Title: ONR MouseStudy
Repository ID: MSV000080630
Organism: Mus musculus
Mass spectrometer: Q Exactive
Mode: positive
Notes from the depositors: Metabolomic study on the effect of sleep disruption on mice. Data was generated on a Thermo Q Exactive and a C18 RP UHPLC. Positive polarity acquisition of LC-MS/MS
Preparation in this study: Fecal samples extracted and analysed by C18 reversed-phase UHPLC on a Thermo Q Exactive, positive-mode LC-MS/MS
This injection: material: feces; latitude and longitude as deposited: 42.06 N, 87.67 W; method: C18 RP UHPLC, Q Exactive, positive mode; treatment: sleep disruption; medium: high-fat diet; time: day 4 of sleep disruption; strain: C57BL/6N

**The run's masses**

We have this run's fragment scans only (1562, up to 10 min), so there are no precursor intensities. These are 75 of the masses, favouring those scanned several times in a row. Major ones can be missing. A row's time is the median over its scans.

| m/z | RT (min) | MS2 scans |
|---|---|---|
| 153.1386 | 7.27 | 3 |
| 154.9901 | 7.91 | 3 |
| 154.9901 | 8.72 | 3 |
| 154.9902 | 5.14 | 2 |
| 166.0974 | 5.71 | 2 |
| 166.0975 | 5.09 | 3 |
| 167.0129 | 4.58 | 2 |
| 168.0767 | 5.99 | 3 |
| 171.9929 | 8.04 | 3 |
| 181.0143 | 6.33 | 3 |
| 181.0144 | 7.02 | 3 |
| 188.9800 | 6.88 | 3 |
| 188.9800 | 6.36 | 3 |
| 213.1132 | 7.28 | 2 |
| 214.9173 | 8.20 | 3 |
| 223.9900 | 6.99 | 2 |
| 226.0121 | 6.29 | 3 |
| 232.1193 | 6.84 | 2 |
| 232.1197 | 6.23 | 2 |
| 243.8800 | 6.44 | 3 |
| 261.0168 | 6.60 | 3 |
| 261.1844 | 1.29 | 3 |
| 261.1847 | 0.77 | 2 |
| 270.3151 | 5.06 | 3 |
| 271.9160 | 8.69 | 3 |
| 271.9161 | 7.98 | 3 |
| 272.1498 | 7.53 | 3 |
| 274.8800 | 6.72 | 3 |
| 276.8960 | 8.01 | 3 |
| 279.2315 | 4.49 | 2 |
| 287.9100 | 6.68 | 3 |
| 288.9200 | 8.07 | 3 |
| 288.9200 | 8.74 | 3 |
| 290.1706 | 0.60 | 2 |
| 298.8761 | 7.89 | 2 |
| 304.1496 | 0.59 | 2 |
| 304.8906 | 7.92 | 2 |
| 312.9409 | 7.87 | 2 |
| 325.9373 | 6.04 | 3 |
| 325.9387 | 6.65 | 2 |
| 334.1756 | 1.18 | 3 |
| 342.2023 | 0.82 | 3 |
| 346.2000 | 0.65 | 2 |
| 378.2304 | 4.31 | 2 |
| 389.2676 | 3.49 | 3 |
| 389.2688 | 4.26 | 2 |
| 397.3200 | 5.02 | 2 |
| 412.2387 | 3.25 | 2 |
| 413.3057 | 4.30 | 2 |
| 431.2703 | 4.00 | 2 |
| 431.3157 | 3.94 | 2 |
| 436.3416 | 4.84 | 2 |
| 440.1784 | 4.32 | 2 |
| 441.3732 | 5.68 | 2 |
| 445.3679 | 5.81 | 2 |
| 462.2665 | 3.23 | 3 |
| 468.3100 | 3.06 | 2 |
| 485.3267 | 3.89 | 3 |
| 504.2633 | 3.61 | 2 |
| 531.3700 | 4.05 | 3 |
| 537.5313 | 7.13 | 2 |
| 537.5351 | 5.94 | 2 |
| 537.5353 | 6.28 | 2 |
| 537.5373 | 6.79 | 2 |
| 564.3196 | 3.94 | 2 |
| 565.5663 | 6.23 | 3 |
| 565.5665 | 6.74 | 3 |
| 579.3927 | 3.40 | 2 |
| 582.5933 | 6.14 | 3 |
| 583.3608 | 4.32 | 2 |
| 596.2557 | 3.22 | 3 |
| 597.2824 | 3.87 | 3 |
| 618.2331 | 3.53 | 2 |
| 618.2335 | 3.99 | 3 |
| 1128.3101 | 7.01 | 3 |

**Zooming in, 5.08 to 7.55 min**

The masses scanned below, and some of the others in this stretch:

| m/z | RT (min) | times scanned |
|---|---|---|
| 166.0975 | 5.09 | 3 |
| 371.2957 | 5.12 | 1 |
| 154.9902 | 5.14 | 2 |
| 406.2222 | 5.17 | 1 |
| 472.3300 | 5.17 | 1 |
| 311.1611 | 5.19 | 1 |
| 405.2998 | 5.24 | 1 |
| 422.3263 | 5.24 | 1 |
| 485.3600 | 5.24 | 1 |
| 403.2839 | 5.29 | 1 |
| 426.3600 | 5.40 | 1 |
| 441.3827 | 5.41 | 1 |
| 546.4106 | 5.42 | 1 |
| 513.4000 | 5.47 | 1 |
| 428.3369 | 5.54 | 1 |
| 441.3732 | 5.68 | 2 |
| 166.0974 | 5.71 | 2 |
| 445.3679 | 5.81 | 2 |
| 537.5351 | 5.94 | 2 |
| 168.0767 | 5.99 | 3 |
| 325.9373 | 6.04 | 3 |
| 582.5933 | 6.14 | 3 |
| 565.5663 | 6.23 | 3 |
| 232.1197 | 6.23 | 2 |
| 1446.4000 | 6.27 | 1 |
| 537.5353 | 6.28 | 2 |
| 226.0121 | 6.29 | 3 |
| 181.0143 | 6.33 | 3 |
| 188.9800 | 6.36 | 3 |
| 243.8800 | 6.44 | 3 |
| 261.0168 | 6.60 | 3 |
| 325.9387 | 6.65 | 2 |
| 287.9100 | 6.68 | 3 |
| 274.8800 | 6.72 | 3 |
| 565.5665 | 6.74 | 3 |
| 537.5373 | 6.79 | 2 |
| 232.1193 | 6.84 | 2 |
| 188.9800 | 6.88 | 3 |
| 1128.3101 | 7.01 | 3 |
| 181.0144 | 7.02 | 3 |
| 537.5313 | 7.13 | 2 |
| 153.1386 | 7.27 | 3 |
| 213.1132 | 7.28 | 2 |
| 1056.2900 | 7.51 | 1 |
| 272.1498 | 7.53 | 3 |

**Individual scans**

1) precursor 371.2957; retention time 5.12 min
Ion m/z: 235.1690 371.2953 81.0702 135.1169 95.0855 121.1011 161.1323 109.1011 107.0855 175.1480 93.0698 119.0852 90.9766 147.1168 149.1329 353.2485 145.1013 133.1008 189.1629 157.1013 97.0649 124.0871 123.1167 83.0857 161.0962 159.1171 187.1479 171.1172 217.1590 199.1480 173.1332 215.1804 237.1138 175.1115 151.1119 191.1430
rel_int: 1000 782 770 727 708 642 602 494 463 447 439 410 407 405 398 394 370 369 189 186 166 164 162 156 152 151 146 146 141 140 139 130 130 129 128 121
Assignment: Likely formula C25H42O4 ([M+H-2H2O]+, ion C25H39O2+). Likely class: Steroids and steroid derivatives.
Candidates for C25H42O4 [M+H-2H2O]+, with the chance of each:
- Homochenodeoxycholic acid, CC(CCCC(=O)O)C1CCC2C3C(O)CC4CC(O)CCC4(C)C3CCC12C 0.07
- CC(CC(C)C1CCC2C3C(O)CC4CC(O)CCC4(C)C3CCC12C)C(=O)O 0.06
- CC(CCC(=O)O)C1CCCC2C3C(O)CC4CC(O)CCC4(C)C3CCC12C 0.05
- something else 0.82

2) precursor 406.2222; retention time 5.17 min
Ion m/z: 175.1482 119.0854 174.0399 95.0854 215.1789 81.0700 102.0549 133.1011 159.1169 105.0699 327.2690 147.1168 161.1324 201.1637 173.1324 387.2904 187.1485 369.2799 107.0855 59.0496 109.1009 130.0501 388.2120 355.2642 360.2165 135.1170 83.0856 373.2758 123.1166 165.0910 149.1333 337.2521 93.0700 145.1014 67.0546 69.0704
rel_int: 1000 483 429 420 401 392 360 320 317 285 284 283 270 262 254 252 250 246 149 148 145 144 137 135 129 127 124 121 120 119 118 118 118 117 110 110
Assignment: Mass differences fit H2O to 388.2120, CH2O2 to 360.2165. Ion formula probably C22H32NO6+.

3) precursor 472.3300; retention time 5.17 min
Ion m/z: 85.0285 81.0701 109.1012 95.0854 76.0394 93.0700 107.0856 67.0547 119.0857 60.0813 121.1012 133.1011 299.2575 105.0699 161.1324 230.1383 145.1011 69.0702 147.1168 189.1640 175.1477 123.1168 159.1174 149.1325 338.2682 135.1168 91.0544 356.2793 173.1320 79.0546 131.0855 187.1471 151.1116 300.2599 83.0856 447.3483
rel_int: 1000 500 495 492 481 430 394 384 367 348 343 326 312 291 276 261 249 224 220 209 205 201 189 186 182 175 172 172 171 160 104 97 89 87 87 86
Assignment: Formula only (level 4): ion C25H46NO7+; adduct uncertain.

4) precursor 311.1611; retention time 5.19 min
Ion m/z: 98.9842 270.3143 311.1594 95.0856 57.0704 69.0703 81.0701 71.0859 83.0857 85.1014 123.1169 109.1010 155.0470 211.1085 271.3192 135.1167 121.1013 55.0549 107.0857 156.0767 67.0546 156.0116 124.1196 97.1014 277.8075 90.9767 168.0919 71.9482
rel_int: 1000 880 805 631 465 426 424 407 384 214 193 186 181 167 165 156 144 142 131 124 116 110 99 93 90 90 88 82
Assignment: Ion formula probably C15H23N2O5+. This spectrum alone may not be enough to confirm it.

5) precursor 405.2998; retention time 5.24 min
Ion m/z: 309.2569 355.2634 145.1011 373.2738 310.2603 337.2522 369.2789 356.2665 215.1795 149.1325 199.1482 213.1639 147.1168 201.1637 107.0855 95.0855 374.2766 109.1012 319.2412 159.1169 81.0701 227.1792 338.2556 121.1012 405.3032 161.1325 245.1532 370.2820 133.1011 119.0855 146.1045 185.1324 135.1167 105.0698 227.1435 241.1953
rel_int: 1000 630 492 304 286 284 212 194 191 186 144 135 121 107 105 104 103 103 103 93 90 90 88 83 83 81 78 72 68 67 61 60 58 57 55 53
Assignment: C25H40O4, seen as [M+H]+. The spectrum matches methyl (3alpha)-3-hydroxy-12-oxocholan-24-oate, COC(=O)CCC(C)C1CCC2C3CCC4CC(O)CCC4(C)C3CC(=O)C12C (MSI level 2). Class: Steroids and steroid derivatives.

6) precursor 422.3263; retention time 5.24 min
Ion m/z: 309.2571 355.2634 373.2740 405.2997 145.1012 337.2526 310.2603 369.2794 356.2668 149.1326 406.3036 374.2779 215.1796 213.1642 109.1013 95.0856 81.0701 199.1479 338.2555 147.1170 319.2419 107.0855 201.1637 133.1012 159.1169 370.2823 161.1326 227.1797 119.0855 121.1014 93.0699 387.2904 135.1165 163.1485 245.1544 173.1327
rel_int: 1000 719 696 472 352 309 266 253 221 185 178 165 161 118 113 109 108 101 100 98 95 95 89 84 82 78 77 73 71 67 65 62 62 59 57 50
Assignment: Elutes with scan 5, and the two masses fit one molecule, C25H40O4, as [M+H]+ there and [M+NH4]+ here. So this ion is probably C25H44NO4+.

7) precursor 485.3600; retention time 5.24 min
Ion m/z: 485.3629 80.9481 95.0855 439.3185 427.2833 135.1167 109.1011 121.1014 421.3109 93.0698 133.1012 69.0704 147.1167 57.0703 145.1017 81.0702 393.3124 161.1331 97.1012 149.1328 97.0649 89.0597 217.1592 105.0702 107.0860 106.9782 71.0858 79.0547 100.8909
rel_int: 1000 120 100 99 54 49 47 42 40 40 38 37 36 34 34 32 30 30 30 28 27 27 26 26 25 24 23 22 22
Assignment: Mass differences fit C2H6O to 439.3185. Small ions: 135.1167 C10H15+, 121.1014 C9H13+, 109.1011 C8H13+, 95.0855 C7H11+, 93.0698 C7H9+. Formula: undetermined. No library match.

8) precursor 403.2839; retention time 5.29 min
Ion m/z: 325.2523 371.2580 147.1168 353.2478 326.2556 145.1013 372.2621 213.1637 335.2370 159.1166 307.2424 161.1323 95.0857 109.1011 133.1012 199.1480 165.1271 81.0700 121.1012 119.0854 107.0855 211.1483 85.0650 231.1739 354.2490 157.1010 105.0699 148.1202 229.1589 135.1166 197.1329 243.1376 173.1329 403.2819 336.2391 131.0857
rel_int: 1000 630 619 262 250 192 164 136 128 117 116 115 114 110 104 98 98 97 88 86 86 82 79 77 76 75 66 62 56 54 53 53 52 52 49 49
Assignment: Ion formula C25H39O4+; adduct and structure open. Likely class: Steroids and steroid derivatives.

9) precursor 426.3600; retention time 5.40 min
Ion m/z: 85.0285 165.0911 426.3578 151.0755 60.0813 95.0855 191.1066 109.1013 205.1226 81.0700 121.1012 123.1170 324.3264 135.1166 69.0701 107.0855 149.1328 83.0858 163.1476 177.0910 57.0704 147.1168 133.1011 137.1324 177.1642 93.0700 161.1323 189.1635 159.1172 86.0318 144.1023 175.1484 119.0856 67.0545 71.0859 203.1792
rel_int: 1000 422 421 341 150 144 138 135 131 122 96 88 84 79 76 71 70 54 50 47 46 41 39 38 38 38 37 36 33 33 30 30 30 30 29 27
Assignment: Ion formula C25H48NO4+; adduct and structure open. Likely class: Fatty Acyls.

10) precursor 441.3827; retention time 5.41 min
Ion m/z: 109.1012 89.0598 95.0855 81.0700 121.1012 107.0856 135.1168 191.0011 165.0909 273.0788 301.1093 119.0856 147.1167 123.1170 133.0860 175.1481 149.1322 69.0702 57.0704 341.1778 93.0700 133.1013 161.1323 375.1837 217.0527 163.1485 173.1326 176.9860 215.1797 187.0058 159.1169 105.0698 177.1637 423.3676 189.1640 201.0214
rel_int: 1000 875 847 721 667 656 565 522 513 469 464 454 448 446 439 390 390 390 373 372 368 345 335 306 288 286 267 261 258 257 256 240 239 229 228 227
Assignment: Small ions: 121.1012 C9H13+, 109.1012 C8H13+, 95.0855 C7H11+, 89.0598 C4H9O2+, 81.0700 C6H9+. Possible markers: 89.0598 (polyethylene glycol unit). Formula: undetermined. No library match.

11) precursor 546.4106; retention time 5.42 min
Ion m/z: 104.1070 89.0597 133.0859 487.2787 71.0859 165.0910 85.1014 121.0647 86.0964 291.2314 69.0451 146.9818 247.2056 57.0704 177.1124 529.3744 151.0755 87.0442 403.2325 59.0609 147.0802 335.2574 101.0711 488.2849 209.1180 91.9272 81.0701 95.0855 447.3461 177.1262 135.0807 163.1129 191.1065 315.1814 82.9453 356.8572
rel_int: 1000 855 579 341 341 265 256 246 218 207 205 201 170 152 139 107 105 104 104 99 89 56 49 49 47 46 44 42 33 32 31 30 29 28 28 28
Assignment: Small ions: 104.1070 C5H14NO+, 89.0597 C4H9O2+, 86.0964 C5H12N+, 85.1014 C6H13+, 71.0859 C5H11+. Possible markers: 104.1070 (choline), 89.0597 (polyethylene glycol unit), 86.0964 (leucine or isoleucine immonium). Formula: undetermined. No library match.

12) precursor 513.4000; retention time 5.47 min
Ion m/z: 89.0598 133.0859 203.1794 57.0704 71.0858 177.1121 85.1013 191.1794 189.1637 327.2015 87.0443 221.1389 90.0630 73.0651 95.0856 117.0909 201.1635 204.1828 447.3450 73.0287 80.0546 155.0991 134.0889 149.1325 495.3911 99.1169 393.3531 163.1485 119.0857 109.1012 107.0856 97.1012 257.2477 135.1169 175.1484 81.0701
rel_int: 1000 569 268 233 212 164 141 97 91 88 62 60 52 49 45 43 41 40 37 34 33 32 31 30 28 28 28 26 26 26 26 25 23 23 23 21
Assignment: Small ions: 89.0598 C4H9O2+, 87.0443 C4H7O2+, 85.1013 C6H13+, 71.0858 C5H11+, 57.0704 C4H9+. Possible markers: 89.0598 (polyethylene glycol unit). Formula: undetermined. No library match.

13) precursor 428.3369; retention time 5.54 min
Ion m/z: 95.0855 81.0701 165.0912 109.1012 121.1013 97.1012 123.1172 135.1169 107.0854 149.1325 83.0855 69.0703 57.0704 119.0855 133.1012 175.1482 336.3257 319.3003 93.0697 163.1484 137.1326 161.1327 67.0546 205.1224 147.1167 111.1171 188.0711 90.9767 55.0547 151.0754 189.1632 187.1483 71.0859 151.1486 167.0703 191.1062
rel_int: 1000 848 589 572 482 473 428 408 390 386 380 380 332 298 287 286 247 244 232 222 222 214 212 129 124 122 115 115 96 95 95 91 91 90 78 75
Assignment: Ion formula C24H46NO5+; adduct and structure open. A better scan would help confirm this.

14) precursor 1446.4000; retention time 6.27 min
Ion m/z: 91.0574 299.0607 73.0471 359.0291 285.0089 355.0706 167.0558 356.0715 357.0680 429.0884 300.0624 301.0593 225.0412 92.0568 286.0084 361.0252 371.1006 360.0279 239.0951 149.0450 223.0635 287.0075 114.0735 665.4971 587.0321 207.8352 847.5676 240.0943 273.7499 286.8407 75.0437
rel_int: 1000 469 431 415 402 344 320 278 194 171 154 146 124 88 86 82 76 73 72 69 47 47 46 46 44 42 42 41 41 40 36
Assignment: Likely siloxane background ion.

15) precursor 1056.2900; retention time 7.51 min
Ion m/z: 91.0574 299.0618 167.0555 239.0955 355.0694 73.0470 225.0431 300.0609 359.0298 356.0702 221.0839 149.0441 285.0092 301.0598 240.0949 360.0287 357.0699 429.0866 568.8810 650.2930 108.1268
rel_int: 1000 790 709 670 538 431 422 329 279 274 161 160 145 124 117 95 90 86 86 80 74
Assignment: Likely siloxane background ion.

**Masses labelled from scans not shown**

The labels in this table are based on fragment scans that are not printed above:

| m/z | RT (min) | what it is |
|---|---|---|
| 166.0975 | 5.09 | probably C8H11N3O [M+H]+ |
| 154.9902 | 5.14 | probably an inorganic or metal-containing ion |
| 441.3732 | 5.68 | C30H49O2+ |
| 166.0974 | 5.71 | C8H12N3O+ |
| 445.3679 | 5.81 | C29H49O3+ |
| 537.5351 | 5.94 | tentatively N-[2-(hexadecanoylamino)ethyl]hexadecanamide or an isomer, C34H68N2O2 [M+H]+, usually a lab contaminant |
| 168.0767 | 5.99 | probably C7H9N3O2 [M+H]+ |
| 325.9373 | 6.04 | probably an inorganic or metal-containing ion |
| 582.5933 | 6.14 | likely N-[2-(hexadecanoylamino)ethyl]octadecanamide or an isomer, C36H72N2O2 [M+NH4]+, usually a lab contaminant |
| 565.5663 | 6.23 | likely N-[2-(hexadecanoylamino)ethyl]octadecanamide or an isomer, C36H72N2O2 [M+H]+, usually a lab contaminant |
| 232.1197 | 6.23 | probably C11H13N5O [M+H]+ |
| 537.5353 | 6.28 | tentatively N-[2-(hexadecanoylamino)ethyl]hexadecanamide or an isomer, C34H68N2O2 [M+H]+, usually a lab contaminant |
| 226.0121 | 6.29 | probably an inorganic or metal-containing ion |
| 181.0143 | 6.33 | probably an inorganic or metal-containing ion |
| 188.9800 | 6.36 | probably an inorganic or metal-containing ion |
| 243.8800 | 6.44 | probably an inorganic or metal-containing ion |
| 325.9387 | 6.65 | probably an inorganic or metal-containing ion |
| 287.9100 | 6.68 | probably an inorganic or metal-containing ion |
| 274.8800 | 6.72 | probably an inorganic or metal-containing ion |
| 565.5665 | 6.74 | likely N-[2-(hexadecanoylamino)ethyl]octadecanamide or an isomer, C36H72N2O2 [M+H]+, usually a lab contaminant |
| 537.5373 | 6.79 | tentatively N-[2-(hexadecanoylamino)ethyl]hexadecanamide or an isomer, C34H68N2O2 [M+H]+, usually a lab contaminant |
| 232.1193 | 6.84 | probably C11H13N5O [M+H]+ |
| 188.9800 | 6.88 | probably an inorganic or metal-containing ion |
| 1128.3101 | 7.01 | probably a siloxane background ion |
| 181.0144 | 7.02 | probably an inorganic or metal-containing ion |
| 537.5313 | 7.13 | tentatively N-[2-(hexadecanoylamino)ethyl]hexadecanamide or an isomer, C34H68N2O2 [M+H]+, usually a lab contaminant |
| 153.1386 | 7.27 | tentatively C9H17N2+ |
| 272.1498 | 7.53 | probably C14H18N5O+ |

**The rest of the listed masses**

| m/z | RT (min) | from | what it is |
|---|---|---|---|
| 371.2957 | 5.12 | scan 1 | probably C25H42O4 [M+H-2H2O]+ |
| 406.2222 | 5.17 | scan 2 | tentatively C22H32NO6+ |
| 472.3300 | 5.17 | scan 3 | C25H46NO7+ |
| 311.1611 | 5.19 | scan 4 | tentatively C15H23N2O5+ |
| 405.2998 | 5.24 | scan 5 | putatively methyl (3alpha)-3-hydroxy-12-oxocholan-24-oate, C25H40O4 [M+H]+ |
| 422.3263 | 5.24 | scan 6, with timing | probably [M+NH4]+ of the molecule that gives 405.2998 (C25H40O4) |
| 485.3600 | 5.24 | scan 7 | unknown |
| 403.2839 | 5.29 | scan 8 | C25H39O4+ |
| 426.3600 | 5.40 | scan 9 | C25H48NO4+ |
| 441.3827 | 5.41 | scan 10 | unknown |
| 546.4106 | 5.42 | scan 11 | unknown |
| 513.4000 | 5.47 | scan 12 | unknown |
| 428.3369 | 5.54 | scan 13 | probably C24H46NO5+ |
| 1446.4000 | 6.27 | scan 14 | probably a siloxane background ion |
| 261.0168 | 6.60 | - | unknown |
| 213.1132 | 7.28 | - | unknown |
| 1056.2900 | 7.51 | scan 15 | probably a siloxane background ion |

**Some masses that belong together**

- At 5.24 min, 2 masses probably come from one molecule, putatively methyl (3alpha)-3-hydroxy-12-oxocholan-24-oate (C25H40O4): 405.2998 [M+H]+ and 422.3263 [M+NH4]+.